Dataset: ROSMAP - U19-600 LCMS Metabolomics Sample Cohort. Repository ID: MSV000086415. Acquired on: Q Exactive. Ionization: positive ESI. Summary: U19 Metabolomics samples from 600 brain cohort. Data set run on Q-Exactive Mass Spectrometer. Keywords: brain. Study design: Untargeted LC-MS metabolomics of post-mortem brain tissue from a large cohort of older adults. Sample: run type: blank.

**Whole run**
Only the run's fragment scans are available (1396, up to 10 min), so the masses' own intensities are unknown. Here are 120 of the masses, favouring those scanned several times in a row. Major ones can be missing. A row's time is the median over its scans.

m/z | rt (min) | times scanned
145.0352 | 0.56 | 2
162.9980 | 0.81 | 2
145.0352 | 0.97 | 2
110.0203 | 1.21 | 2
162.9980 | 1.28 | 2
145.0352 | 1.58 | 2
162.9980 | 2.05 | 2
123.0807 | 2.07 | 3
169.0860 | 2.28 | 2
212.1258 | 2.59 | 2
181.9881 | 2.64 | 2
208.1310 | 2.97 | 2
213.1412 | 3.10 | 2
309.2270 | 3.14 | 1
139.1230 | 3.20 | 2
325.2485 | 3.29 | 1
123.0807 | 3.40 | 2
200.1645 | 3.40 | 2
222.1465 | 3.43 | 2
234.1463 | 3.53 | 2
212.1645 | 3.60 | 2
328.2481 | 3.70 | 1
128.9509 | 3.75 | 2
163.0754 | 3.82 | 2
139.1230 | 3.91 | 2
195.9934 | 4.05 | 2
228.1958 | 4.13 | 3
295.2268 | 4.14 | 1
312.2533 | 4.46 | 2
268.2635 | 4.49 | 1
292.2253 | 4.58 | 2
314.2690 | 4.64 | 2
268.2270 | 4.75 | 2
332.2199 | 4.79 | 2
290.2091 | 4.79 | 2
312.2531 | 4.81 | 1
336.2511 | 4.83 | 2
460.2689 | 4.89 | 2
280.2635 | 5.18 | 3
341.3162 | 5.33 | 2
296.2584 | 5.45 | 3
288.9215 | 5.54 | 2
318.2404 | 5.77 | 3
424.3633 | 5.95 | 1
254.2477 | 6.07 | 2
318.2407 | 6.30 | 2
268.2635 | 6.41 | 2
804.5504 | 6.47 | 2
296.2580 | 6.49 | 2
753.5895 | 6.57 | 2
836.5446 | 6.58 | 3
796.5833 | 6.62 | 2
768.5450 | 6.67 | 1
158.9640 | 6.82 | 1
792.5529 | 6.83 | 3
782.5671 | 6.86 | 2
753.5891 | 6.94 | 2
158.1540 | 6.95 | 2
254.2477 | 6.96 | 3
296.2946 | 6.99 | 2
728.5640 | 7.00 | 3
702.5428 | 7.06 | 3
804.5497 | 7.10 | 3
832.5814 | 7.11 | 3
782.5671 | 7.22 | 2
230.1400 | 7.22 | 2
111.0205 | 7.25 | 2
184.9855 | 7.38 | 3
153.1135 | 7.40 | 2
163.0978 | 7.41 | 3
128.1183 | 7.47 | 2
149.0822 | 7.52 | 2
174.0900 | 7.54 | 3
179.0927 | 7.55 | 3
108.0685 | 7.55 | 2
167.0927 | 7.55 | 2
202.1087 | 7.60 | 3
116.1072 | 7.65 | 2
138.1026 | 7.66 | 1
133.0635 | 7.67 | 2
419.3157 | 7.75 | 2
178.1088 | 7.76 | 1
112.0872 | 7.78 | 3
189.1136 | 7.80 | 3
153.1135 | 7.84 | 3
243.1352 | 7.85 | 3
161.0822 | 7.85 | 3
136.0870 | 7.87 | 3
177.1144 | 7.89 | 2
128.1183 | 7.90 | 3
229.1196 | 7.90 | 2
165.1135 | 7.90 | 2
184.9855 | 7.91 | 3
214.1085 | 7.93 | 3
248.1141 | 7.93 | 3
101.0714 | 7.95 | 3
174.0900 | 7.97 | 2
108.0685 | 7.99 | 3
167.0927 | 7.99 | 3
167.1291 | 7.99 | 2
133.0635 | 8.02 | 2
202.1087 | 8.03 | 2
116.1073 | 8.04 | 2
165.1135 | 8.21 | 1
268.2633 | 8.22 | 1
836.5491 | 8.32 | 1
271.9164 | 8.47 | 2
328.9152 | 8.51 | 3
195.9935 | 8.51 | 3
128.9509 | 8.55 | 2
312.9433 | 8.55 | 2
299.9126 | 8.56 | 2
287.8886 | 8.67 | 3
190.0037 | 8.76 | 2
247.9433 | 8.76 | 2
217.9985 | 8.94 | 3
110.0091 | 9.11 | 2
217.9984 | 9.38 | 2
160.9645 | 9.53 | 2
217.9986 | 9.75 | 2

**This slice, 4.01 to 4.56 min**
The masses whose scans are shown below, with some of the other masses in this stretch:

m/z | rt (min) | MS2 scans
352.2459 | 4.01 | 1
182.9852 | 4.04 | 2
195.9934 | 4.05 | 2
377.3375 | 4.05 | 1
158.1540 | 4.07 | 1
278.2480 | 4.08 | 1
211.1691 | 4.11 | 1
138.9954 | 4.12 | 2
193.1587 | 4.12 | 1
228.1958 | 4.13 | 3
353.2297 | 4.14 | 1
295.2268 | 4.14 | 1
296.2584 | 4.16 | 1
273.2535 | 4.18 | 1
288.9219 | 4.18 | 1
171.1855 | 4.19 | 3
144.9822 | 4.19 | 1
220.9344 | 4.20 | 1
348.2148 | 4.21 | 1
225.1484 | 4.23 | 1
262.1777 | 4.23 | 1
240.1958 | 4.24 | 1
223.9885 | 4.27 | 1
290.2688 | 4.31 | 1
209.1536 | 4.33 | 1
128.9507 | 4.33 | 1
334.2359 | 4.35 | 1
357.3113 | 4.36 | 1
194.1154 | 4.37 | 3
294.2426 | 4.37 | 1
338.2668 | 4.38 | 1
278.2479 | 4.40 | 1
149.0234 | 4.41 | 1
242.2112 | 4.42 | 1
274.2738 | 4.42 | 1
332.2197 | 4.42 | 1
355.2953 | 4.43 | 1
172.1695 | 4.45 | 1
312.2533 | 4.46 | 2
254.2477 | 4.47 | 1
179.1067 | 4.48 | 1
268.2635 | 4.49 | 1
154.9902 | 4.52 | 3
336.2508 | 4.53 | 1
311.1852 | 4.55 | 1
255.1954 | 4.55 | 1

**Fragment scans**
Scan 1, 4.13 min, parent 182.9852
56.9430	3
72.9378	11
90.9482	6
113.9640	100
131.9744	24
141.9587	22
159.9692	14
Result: Likely inorganic or metal-containing ion. (p = 0.80)

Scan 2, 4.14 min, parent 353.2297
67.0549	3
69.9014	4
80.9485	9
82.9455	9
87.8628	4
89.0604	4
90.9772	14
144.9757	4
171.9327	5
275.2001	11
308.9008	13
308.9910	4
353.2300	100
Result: Composition C18H34NaO5+; not identified further. Another ion of the same compound would help confirm this.

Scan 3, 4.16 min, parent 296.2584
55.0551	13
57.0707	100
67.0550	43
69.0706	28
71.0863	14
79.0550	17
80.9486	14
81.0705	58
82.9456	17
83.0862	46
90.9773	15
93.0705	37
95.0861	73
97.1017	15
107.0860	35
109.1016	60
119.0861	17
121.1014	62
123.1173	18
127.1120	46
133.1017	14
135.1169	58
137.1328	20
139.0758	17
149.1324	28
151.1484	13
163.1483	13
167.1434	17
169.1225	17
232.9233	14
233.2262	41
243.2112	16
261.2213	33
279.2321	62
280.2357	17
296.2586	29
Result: A weak lead: FA 18:3, C18H30O2, [M+NH4]+. (p = 0.63).
Peak formulas, by exact mass:
m/z 296.2586 C18H34NO2+ precursor
m/z 279.2321 C18H31O2+
m/z 261.2213 C18H29O+
m/z 243.2112 C18H27+
m/z 233.2262 C17H29+
m/z 169.1225 C10H17O2+
m/z 167.1434 C11H19O+
m/z 163.1483 C12H19+
m/z 151.1484 C11H19+
m/z 149.1324 C11H17+
m/z 139.0758 C8H11O2+
m/z 137.1328 C10H17+
m/z 135.1169 C10H15+
m/z 133.1017 C10H13+
m/z 127.1120 C8H15O+
m/z 123.1173 C9H15+
m/z 121.1014 C9H13+
m/z 119.0861 C9H11+
m/z 109.1016 C8H13+
m/z 107.0860 C8H11+
m/z 97.1017 C7H13+
m/z 95.0861 C7H11+
m/z 93.0705 C7H9+
m/z 83.0862 C6H11+
m/z 81.0705 C6H9+
m/z 79.0550 C6H7+
m/z 71.0863 C5H11+
m/z 69.0706 C5H9+
m/z 67.0550 C5H7+
m/z 57.0707 C4H9+
m/z 55.0551 C4H7+

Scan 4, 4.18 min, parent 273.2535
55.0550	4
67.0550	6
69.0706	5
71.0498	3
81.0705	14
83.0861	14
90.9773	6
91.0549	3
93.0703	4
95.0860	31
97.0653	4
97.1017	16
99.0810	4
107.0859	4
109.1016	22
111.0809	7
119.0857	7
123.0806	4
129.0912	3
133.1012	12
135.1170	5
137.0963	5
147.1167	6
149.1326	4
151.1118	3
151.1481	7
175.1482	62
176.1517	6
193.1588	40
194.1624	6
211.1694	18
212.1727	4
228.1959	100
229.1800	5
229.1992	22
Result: Losses from the precursor: C2H7N to 228.1959. Low-mass fragments fit 151.1481 C11H19+, 97.1017 C7H13+, 83.0861 C6H11+. Candidate ion formulas, none certain: C15H33N2O2+ 0.29. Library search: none.

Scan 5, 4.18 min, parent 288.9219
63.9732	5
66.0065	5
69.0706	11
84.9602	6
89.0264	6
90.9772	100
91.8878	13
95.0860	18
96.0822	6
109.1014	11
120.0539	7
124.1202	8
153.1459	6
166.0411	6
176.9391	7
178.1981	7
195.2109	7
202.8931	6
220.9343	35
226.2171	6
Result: Likely inorganic or metal-containing ion. This scan alone may not settle the call. (p = 0.78)

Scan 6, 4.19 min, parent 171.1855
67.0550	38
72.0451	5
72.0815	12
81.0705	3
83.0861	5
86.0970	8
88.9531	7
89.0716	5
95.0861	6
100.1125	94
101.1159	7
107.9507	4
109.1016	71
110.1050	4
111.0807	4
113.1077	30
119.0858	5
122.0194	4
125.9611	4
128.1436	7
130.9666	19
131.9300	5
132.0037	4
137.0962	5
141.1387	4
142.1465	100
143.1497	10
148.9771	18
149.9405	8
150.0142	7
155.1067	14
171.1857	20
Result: Ion C10H23N2+, likely [M+H]+ of C10H22N2; structure open. (p = 0.84).
Peak formulas, by exact mass:
m/z 171.1857 C10H23N2+ precursor
m/z 128.1436 C8H18N+
m/z 113.1077 C6H13N2+
m/z 100.1125 C6H14N+
m/z 86.0970 C5H12N+
m/z 83.0861 C6H11+
m/z 72.0815 C4H10N+
m/z 67.0550 C5H7+

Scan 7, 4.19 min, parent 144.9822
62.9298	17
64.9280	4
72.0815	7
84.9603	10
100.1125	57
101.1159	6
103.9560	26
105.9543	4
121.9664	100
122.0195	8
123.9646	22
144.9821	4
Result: Likely inorganic or metal-containing ion. (p = 0.80)

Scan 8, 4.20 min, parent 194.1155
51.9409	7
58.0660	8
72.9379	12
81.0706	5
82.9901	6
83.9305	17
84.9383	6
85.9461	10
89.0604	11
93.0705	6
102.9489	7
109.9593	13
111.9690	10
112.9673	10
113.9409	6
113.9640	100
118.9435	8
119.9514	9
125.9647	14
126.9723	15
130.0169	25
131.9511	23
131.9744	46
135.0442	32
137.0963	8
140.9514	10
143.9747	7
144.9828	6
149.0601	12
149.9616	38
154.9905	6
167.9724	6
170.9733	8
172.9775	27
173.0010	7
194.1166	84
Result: Likely inorganic or metal-containing ion. This scan alone may not settle the call. (p = 0.78)

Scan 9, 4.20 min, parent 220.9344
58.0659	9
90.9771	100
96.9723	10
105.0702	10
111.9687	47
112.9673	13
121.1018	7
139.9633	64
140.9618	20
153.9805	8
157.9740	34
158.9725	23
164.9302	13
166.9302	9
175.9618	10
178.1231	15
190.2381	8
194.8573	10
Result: Likely inorganic or metal-containing ion. (p = 0.80)

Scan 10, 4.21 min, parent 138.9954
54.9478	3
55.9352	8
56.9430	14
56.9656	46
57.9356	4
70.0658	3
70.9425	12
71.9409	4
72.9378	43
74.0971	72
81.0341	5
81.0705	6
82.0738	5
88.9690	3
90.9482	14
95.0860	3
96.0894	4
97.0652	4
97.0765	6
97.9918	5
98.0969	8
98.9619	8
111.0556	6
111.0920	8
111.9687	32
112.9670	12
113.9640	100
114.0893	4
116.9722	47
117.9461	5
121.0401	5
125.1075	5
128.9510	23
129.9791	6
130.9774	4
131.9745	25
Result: Likely inorganic or metal-containing ion. (p = 0.80)

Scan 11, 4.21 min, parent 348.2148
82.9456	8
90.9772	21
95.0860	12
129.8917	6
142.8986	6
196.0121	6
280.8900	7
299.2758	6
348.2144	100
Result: Tentative composition C18H31NNaO4+. This scan alone may not settle the call.

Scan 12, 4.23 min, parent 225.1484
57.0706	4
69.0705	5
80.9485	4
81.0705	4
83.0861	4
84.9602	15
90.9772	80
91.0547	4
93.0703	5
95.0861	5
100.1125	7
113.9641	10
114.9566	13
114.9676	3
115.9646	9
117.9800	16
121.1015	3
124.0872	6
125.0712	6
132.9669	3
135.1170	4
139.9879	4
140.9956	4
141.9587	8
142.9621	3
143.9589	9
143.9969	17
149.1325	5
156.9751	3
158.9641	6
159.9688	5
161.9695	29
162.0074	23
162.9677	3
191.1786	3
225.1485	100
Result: Tentative composition C13H21O3+. This scan alone may not settle the call. Much of the strong signal is not assigned to this ion.

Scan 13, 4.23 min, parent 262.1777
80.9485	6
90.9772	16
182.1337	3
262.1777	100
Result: Composition C14H25NNaO2+; not identified further. Another ion of the same compound would help confirm this.

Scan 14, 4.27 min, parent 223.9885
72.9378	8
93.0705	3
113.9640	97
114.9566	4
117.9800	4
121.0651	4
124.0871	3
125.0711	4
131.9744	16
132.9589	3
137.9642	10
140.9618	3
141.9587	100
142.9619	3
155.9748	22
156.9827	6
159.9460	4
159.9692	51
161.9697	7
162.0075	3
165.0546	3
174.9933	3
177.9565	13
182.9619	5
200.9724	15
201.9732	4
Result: Likely inorganic or metal-containing ion. (p = 0.80)

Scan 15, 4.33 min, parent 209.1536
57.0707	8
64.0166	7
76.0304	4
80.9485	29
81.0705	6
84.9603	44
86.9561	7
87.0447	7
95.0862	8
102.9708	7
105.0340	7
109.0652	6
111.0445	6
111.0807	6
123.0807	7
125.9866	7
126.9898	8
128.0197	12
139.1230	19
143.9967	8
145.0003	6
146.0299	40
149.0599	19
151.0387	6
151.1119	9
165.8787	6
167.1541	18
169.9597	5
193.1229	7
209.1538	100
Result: Tentative composition C13H21O2+. This scan alone may not settle the call. Much of the strong signal is not assigned to this ion.

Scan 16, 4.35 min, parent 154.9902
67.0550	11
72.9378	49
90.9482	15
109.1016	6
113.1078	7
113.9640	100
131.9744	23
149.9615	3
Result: Likely inorganic or metal-containing ion. (p = 0.80)

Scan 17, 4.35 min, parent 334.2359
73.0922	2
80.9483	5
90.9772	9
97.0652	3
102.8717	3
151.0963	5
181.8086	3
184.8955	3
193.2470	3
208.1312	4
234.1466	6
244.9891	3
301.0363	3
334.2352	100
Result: Tentative composition C18H33NNaO3+. This scan alone may not settle the call.

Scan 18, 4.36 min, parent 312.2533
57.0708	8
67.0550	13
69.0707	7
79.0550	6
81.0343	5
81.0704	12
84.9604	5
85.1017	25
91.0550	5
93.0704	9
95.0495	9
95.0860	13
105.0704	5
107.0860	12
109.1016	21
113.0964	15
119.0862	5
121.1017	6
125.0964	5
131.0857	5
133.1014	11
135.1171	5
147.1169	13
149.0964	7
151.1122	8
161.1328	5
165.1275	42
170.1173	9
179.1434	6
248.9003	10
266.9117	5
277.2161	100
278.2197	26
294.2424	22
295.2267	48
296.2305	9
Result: Ion C18H34NO3+, likely [M+NH4]+ of C18H30O3; structure open. (p = 0.75).
Peak formulas, by exact mass:
m/z 295.2267 C18H31O3+
m/z 277.2161 C18H29O2+
m/z 179.1434 C12H19O+
m/z 170.1173 C9H16NO2+
m/z 165.1275 C11H17O+
m/z 161.1328 C12H17+
m/z 151.1122 C10H15O+
m/z 149.0964 C10H13O+
m/z 147.1169 C11H15+
m/z 135.1171 C10H15+
m/z 133.1014 C10H13+
m/z 131.0857 C10H11+
m/z 125.0964 C8H13O+
m/z 121.1017 C9H13+
m/z 119.0862 C9H11+
m/z 113.0964 C7H13O+
m/z 109.1016 C8H13+
m/z 107.0860 C8H11+
m/z 105.0704 C8H9+
m/z 95.0860 C7H11+
m/z 95.0495 C6H7O+
m/z 93.0704 C7H9+
m/z 91.0550 C7H7+
m/z 85.1017 C6H13+
m/z 81.0704 C6H9+
m/z 81.0343 C5H5O+
m/z 79.0550 C6H7+
m/z 69.0707 C5H9+
m/z 67.0550 C5H7+
m/z 57.0708 C4H9+
Ranked candidates for C18H30O3 [M+NH4]+:
8-(5-hexylfuran-2-yl)octanoic acid, CCCCCCc1ccc(CCCCCCCC(=O)O)o1 0.21
none of these 0.79

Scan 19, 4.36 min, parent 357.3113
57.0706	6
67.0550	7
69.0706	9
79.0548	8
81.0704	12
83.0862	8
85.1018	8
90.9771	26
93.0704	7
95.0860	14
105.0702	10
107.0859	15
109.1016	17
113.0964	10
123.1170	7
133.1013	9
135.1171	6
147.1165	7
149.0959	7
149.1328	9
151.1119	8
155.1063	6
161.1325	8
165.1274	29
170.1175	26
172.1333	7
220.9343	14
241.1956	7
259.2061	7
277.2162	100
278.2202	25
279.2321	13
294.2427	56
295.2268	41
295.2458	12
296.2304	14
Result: Tentative composition C20H41N2O3+. Another ion of the same compound would help confirm this. Much of the strong signal is not assigned to this ion.

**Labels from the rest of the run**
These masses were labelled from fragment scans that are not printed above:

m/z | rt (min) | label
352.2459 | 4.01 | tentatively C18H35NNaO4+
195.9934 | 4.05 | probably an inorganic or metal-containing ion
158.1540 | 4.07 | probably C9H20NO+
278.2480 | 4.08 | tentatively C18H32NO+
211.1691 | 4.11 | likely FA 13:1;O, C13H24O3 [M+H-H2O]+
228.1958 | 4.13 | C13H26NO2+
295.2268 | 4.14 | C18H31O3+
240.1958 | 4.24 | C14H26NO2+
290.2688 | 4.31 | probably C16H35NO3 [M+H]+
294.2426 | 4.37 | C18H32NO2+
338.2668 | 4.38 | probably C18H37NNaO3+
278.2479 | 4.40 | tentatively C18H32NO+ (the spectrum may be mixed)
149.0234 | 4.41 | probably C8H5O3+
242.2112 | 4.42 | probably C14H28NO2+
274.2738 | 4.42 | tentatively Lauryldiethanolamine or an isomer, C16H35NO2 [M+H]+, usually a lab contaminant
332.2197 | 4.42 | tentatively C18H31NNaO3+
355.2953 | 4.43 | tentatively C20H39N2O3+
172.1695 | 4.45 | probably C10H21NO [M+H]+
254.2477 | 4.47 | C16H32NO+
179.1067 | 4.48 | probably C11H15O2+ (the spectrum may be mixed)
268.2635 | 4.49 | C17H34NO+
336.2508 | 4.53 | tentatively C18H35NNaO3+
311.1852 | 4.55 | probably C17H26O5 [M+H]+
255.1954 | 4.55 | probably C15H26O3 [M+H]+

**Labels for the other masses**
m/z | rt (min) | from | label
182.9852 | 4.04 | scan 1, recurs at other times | probably an inorganic or metal-containing ion (perhaps background, or a peak's tail)
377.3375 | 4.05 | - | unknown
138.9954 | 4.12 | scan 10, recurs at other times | probably an inorganic or metal-containing ion (perhaps background, or a peak's tail)
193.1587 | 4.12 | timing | probably [M+H-2H2O]+ of the molecule that gives 211.1691 (likely FA 13:1;O)
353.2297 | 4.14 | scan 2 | probably C18H34NaO5+
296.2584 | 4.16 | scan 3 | tentatively FA 18:3, C18H30O2 [M+NH4]+
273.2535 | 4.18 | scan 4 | unknown
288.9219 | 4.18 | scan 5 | probably an inorganic or metal-containing ion
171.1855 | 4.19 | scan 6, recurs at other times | probably C10H22N2 [M+H]+ (perhaps background, or a peak's tail)
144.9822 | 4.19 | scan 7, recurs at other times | probably an inorganic or metal-containing ion (perhaps background, or a peak's tail)
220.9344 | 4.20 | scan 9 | probably an inorganic or metal-containing ion
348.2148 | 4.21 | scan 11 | tentatively C18H31NNaO4+
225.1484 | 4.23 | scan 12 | tentatively C13H21O3+ (the spectrum may be mixed)
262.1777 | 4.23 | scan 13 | probably C14H25NNaO2+
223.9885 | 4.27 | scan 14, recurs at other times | probably an inorganic or metal-containing ion (perhaps background, or a peak's tail)
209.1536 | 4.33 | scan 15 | tentatively C13H21O2+ (the spectrum may be mixed)
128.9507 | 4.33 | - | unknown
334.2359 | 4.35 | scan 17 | tentatively C18H33NNaO3+
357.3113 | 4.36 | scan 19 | tentatively C20H41N2O3+ (the spectrum may be mixed)
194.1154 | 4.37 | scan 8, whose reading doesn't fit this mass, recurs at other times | unknown (perhaps background, or a peak's tail)
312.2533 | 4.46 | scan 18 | probably C18H30O3 [M+NH4]+
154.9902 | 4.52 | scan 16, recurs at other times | probably an inorganic or metal-containing ion (perhaps background, or a peak's tail)

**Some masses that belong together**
- At 4.11 min, 2 masses probably come from one molecule, likely FA 13:1;O (C13H24O3): 211.1691 [M+H-H2O]+ and 193.1587 [M+H-2H2O]+.